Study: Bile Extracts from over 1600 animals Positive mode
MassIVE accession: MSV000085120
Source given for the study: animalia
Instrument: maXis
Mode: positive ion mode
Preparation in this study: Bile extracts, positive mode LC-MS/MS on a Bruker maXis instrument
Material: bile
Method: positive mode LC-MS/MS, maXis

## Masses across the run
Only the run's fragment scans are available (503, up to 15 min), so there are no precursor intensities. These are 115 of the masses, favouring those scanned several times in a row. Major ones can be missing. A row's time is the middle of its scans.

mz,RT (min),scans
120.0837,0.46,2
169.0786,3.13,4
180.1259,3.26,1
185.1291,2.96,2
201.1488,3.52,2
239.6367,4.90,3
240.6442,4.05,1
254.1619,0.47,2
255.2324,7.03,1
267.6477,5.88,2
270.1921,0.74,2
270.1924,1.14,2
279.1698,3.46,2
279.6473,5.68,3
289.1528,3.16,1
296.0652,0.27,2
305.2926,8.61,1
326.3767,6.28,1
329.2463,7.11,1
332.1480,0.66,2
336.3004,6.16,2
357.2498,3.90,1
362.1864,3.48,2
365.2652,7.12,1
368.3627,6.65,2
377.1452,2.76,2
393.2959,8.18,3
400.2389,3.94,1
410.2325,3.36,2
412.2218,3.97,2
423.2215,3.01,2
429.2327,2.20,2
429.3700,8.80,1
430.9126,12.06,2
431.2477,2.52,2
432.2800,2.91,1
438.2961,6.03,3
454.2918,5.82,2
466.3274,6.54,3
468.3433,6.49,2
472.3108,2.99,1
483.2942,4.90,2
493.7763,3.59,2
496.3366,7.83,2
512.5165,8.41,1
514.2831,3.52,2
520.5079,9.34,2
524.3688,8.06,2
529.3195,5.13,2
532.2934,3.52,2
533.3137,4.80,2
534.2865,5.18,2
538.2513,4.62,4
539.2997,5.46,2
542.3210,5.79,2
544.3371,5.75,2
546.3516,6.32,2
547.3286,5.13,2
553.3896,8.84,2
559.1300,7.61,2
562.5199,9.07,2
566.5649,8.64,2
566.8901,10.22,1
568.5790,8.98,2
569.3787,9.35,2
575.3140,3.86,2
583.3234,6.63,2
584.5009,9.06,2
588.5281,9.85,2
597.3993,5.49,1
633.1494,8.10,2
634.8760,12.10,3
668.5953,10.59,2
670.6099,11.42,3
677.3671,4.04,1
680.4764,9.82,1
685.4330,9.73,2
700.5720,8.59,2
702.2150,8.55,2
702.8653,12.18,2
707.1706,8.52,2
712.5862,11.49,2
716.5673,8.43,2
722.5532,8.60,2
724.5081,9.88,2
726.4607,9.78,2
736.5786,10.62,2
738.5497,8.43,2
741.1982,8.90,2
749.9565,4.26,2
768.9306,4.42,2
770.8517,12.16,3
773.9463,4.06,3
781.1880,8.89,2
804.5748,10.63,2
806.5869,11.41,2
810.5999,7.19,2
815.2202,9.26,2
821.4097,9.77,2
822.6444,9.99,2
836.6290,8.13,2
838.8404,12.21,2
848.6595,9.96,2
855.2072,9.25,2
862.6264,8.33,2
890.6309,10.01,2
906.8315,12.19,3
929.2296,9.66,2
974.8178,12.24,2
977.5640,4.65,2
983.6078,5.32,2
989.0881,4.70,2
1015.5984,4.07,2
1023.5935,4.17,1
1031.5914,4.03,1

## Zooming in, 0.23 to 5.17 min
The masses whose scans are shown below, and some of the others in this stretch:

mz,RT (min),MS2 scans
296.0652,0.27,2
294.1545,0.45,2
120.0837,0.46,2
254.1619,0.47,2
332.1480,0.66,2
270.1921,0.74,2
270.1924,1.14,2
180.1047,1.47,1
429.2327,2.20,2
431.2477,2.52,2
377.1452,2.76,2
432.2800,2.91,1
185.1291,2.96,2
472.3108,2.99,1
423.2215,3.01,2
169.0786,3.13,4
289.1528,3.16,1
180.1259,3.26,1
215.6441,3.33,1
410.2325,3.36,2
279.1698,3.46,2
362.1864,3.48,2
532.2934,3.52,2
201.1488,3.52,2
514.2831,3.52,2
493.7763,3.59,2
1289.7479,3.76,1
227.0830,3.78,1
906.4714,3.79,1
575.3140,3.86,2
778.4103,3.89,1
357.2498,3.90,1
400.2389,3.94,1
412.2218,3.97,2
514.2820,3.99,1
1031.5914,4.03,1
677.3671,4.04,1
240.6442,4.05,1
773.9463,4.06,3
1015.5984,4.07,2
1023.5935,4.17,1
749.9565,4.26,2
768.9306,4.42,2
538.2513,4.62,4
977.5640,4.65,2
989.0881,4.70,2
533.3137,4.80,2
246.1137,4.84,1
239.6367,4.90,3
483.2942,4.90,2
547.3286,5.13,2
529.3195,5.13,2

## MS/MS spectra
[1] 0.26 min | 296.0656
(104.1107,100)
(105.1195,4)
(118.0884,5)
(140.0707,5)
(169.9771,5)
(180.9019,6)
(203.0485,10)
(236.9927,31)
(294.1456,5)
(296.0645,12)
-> Best ion formula, uncertain: C8H20KNO6P+. A better scan would help confirm this. Some main peaks are unassigned, so the spectrum may be mixed.

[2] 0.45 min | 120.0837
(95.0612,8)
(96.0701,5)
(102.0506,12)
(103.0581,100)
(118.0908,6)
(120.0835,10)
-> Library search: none. Formula candidates: C5H14NS+, score 0.74. Top candidate: [M+H]+ of C5H13NS. Losses from the precursor: NH3 to 103.0581.

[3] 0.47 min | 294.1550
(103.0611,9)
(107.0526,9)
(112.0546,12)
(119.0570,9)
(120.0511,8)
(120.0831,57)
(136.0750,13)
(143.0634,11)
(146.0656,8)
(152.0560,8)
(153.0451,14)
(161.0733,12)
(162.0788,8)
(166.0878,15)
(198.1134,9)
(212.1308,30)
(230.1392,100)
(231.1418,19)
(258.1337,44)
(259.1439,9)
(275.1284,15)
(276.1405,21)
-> Ion formula C12H24NO7+; adduct and structure open. A better scan would help confirm this.

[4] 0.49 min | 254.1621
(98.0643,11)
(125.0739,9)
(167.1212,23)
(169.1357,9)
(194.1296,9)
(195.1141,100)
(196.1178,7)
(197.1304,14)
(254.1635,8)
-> Ion C11H20N5O2+, likely [M+H]+ of C11H19N5O2; structure open. (p = 0.89). Class: Carboxylic acids and derivatives. A better scan would help confirm this.
Annotated peaks:
  m/z 254.1635 C11H20N5O2+ (precursor)
  m/z 197.1304 C10H17N2O2+ loss of CH3N3
  m/z 195.1141 C10H15N2O2+ loss of CH5N3
  m/z 194.1296 C10H16N3O+ loss of CH4N2O
Possible structures for C11H19N5O2 [M+H]+ (probability):
  Verpacamide A, NC(N)=NCCCC1NC(=O)C2CCCN2C1=O, p=0.41
  none of these, p=0.59

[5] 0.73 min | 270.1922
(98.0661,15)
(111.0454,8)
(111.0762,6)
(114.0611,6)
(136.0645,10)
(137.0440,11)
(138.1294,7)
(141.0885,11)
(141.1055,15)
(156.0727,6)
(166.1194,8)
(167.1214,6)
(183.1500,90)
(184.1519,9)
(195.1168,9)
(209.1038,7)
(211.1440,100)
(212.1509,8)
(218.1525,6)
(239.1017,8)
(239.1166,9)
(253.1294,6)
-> Best ion formula, uncertain: C12H24N5O2+. (p = 0.52).
Annotated peaks:
  m/z 212.1509 C9H18N5O+ loss of C3H6O
  m/z 211.1440 C11H19N2O2+ loss of CH5N3
  m/z 183.1500 C10H19N2O+ loss of C2H5N3O
  m/z 138.1294 C9H16N+ loss of C3H8N4O2
  m/z 111.0454 C6H7O2+ loss of C6H17N5
Possible structures for C12H23N5O2 [M+H]+ (probability):
  cyclo(L-Leu-Arg), CC(C)CC1NC(=O)C(CCCNC(=N)N)NC1=O, p=0.23
  none of these, p=0.77

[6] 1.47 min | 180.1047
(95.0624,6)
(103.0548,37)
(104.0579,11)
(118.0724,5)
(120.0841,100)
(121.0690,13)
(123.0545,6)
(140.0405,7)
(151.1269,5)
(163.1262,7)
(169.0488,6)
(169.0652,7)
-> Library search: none. Formula: undetermined. Losses from the precursor: C2H4O2 to 120.0841.

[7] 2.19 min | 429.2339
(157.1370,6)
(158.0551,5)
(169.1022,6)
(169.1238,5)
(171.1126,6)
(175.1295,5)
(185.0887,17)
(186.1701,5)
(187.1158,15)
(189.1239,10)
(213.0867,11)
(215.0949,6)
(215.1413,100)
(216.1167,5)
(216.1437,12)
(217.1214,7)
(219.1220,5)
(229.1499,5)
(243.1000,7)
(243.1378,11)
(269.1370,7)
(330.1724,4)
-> Ion C19H33N4O7+, likely [M+H]+ of C19H32N4O7; structure open. (p = 0.93). Class: Polypeptides. A better scan would help confirm this.
Annotated peaks:
  m/z 243.1378 C16H19O2+
  m/z 243.1000 C10H15N2O5+ loss of C9H18N2O2
  m/z 219.1220 C10H19O5+
  m/z 217.1214 C14H17O2+
  m/z 213.0867 C9H13N2O4+
  m/z 189.1239 C8H17N2O3+
  m/z 171.1126 C8H15N2O2+
  m/z 169.1238 C10H17O2+
  m/z 169.1022 C13H13+
  m/z 158.0551 C5H8N3O3+
Possible structures for C19H32N4O7 [M+H]+ (probability):
  CC(C)C(N)C(=O)NC(CC(=O)O)C(=O)N1CCCC1C(=O)NC(C(=O)O)C(C)C (in silico), p=0.15
  none of these, p=0.85

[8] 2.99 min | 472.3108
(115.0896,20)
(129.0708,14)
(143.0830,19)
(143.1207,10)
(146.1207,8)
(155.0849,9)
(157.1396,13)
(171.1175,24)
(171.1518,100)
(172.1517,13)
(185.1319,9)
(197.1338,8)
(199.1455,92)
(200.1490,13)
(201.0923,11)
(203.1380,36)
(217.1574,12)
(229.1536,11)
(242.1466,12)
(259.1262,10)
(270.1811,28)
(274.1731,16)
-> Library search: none. Formula: undetermined. By mass alone: 171.1175 C13H15+, 129.0708 C10H9+.

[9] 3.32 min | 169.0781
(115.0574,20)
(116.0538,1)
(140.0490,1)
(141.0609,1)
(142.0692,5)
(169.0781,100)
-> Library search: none. Formula candidates: C8H13N2S+, score 0.62. Top candidate: [M+H]+ of C8H12N2S. Under C8H13N2S+: fragment formulas: 142.0692 C7H12NS+, 116.0538 C5H10NS+, 115.0574 C6H11S+.

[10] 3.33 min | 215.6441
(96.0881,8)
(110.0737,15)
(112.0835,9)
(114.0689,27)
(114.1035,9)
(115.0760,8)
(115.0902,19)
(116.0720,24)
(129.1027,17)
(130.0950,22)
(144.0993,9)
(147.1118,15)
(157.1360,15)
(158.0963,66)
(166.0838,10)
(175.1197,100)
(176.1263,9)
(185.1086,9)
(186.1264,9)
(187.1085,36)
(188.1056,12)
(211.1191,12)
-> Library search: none. Formula: undetermined.

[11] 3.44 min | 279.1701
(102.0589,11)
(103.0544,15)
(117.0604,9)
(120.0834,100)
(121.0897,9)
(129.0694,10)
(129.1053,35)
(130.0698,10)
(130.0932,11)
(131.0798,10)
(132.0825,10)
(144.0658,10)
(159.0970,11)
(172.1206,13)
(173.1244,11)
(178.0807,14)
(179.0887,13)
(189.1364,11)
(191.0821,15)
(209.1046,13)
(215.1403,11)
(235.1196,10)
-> Ion formula C15H23N2O3+; adduct and structure open. A better scan would help confirm this. Some main peaks are unassigned, so the spectrum may be mixed.

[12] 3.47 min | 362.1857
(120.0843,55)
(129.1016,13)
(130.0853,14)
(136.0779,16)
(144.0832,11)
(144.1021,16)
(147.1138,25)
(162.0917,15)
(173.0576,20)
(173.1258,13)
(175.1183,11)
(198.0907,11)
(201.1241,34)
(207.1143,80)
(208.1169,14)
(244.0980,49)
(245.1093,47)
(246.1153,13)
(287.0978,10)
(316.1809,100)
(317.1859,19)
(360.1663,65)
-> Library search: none. Formula: undetermined. Losses from the precursor: CH2O2 to 316.1809.

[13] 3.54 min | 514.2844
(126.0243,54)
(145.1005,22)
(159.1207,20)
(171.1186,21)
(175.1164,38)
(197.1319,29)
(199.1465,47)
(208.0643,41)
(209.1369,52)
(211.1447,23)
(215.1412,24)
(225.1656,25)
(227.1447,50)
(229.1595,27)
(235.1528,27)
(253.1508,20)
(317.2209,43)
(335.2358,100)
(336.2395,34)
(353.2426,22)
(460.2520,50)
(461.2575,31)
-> Ion C26H44NO7S+, likely [M+H]+ of C26H43NO7S; structure open. (p = 0.82). Class: Steroids and steroid derivatives.
Annotated peaks:
  m/z 461.2575 C23H41O7S+ loss of C3H3N
  m/z 460.2520 C26H38NO4S+ loss of 3 H2O
  m/z 335.2358 C24H31O+
  m/z 229.1595 C16H21O+
  m/z 215.1412 C15H19O+
  m/z 208.0643 C7H14NO4S+
  m/z 199.1465 C15H19+
  m/z 197.1319 C15H17+
  m/z 175.1164 C9H19OS+
  m/z 171.1186 C13H15+
  m/z 159.1207 C9H19S+
  m/z 145.1005 C11H13+
Possible structures for C26H43NO7S [M+H]+ (probability):
  7-oxo-taurodeoxycholate, CC(CCC(=O)NCCS(=O)(=O)O)C1CCC2C3C(=O)CC4CC(O)CCC4(C)C3CC(O)C12C, p=0.17
  none of these, p=0.83

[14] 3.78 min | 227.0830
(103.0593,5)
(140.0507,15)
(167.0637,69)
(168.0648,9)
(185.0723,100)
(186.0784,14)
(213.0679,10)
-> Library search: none. Formula candidates: C11H16O3P+, score 0.54. Top candidate: [M+H]+ of C11H15O3P. Losses from the precursor: C2H2O to 185.0723, C2H4O2 to 167.0637.

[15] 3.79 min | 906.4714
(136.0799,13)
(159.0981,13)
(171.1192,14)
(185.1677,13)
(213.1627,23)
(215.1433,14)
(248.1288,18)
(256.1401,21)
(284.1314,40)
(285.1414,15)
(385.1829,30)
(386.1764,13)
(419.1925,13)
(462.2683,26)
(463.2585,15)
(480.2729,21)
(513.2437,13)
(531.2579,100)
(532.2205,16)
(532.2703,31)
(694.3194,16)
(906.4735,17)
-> Best ion formula, uncertain: C45H64N9O11+. (p = 0.56).
Annotated peaks:
  m/z 906.4735 C45H64N9O11+ (precursor)
  m/z 248.1288 C14H18NO3+
  m/z 215.1433 C15H19O+
  m/z 213.1627 C16H21+
Possible structures for C45H63N9O11 [M+H]+ (probability):
  CCC(C)C(N)C(=O)NC(C(=O)NC(Cc1ccc(O)cc1)C(=O)N1CCCC1C(=O)NC(Cc1c[nH]c2ccccc12)C(=O)NC(C(=O)NC(CCC(N)=O)C(=O)O)C(C)O)C(C)C, p=0.34
  none of these, p=0.66

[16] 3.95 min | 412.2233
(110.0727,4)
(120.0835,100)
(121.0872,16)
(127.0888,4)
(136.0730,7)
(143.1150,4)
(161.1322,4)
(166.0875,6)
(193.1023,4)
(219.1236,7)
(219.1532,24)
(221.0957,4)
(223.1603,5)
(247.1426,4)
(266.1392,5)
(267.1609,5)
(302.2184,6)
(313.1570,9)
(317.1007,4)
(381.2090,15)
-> Best ion formula, uncertain: C23H30N3O4+. Some main peaks are unassigned, so the spectrum may be mixed.

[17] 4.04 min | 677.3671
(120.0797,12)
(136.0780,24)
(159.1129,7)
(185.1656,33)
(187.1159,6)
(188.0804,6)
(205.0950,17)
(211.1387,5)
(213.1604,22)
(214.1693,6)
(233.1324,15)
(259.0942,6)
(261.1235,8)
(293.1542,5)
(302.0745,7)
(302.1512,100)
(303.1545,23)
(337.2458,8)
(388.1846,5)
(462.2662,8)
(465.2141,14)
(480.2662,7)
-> Ion C36H49N6O7+, likely [M+H]+ of C36H48N6O7; structure open. (p = 0.90).
Annotated peaks:
  m/z 462.2662 C29H36NO4+
  m/z 261.1235 C14H17N2O3+
  m/z 233.1324 C18H17+
  m/z 213.1604 C11H21N2O2+
  m/z 211.1387 C6H19N4O4+
  m/z 185.1656 C10H21N2O+
  m/z 159.1129 C7H15N2O2+
  m/z 120.0797 C8H10N+
Possible structures for C36H48N6O7 [M+H]+ (probability):
  CCC(C)C(N)C(=O)NC(C(=O)NC(Cc1ccc(O)cc1)C(=O)N1CCCC1C(=O)NC(Cc1c[nH]c2ccccc12)C(=O)O)C(C)C, p=0.20
  CCC(C)C(NC(=O)C(N)C(C)C)C(=O)NC(Cc1ccc(O)cc1)C(=O)N1CCCC1C(=O)NC(Cc1c[nH]c2ccccc12)C(=O)O (in silico), p=0.13
  none of these, p=0.67

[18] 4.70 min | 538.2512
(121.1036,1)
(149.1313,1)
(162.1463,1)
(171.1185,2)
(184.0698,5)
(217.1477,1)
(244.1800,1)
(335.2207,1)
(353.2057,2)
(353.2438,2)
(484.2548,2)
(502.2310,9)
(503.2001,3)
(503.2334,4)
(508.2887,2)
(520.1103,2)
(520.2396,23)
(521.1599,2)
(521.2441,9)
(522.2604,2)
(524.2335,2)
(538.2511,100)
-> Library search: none. Formula: undetermined. Losses from the precursor: H2O to 520.2396, 2 H2O to 502.2310.

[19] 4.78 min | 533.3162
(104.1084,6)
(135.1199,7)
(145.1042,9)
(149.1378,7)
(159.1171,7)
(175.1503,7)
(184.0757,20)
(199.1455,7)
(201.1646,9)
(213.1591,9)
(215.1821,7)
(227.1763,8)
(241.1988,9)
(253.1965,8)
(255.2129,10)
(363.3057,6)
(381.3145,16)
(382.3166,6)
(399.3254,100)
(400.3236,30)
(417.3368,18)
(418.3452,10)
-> Ion formula C27H49O8S+; adduct and structure open.

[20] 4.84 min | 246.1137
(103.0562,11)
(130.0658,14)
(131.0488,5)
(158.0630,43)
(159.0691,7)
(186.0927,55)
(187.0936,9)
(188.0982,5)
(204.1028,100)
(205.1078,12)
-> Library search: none. Formula: undetermined. Losses from the precursor: C2H2O to 204.1028, C2H4O2 to 186.0927. By mass alone: 130.0658 C9H8N+.

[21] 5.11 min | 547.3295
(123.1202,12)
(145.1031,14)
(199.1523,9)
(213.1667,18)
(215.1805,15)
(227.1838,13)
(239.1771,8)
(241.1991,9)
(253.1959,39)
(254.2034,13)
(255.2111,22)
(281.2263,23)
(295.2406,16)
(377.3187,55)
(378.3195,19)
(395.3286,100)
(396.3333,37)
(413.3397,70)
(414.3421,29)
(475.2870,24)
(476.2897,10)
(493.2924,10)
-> Ion C28H51O8S+, likely [M+H]+ of C28H50O8S; structure open. Some main peaks are unassigned, so the spectrum may be mixed.

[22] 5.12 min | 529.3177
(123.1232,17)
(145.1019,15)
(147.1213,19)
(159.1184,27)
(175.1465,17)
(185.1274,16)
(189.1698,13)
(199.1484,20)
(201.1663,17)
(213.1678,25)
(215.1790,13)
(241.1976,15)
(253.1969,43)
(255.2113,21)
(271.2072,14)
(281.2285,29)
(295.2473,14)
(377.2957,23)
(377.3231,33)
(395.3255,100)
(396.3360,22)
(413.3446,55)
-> Ion formula C28H49O7S+; adduct and structure open. (p = 0.99). Class: Steroids and steroid derivatives.
Annotated peaks:
  m/z 413.3446 C25H49O2S+ loss of C3O5
  m/z 295.2473 C19H35S+
  m/z 255.2113 C19H27+
  m/z 215.1790 C16H23+
  m/z 213.1678 C13H25S+
  m/z 201.1663 C12H25S+
  m/z 199.1484 C15H19+
  m/z 159.1184 C12H15+
  m/z 147.1213 C8H19S+
  m/z 145.1019 C11H13+

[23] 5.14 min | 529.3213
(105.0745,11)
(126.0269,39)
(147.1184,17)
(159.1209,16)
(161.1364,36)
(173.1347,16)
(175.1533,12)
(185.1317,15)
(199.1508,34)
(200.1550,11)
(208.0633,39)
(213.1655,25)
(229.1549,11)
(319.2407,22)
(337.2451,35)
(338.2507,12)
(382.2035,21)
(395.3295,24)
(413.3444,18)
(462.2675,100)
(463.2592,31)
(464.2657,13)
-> Ion C28H49O7S+, likely [M+H-H2O]+ of C28H50O8S; structure open. (p = 0.75). Class: Steroids and steroid derivatives. A better scan would help confirm this.
Annotated peaks:
  m/z 413.3444 C25H49O2S+ loss of C3O5
  m/z 199.1508 C12H23S+
  m/z 185.1317 C14H17+
  m/z 175.1533 C10H23S+
  m/z 173.1347 C10H21S+
  m/z 161.1364 C9H21S+
  m/z 159.1209 C9H19S+
  m/z 147.1184 C11H15+
  m/z 105.0745 C5H13S+
Possible structures for C28H50O8S [M+H-H2O]+ (probability):
  CC(CCC(C)C(C)(O)COS(=O)(=O)O)C1CCC2C3C(O)CC4CC(O)CCC4(C)C3CC(O)C12C (in silico), p=0.08
  CC(CCC(C)(O)C(C)(C)OS(=O)(=O)O)C1CCC2C3C(O)CC4CC(O)CCC4(C)C3CC(O)C12C (in silico), p=0.05
  none of these, p=0.87

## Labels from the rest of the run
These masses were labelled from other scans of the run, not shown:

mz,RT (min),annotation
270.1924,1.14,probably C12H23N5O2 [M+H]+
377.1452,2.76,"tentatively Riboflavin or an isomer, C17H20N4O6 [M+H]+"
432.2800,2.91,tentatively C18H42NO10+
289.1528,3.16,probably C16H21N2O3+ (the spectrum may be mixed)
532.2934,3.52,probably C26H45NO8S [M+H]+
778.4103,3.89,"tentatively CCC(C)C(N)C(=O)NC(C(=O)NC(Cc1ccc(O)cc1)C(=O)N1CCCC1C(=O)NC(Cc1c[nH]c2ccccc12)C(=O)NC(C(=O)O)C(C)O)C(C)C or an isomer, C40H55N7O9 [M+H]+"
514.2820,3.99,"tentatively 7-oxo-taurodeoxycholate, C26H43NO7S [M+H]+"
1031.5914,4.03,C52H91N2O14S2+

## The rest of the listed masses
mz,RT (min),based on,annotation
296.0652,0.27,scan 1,tentatively C8H20KNO6P+ (the spectrum may be mixed)
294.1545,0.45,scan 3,probably C12H24NO7+
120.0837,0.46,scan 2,unassigned
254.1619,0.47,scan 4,probably C11H19N5O2 [M+H]+
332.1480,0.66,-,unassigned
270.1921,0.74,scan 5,tentatively C12H24N5O2+
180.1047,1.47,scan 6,unassigned
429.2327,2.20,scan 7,probably C19H32N4O7 [M+H]+
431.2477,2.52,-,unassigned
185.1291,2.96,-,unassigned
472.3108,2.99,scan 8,unassigned
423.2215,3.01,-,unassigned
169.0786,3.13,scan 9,unassigned
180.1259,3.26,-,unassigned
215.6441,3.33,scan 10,unassigned
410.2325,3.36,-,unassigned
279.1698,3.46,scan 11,probably C15H23N2O3+ (the spectrum may be mixed)
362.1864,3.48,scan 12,unassigned
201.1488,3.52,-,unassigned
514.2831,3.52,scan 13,probably C26H43NO7S [M+H]+
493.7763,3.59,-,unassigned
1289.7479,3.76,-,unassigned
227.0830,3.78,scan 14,unassigned
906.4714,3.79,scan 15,tentatively C45H64N9O11+
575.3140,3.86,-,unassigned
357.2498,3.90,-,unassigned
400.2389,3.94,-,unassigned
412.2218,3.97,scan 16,tentatively C23H30N3O4+ (the spectrum may be mixed)
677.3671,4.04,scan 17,probably C36H48N6O7 [M+H]+
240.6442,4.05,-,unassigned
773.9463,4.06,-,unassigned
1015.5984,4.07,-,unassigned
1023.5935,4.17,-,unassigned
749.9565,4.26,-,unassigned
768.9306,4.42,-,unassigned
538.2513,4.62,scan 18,unassigned
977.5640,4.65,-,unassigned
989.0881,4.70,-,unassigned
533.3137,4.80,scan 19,probably C27H49O8S+
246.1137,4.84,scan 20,unassigned
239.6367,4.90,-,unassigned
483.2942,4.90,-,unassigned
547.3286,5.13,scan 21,probably C28H50O8S [M+H]+ (the spectrum may be mixed)
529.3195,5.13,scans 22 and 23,probably C28H50O8S [M+H-H2O]+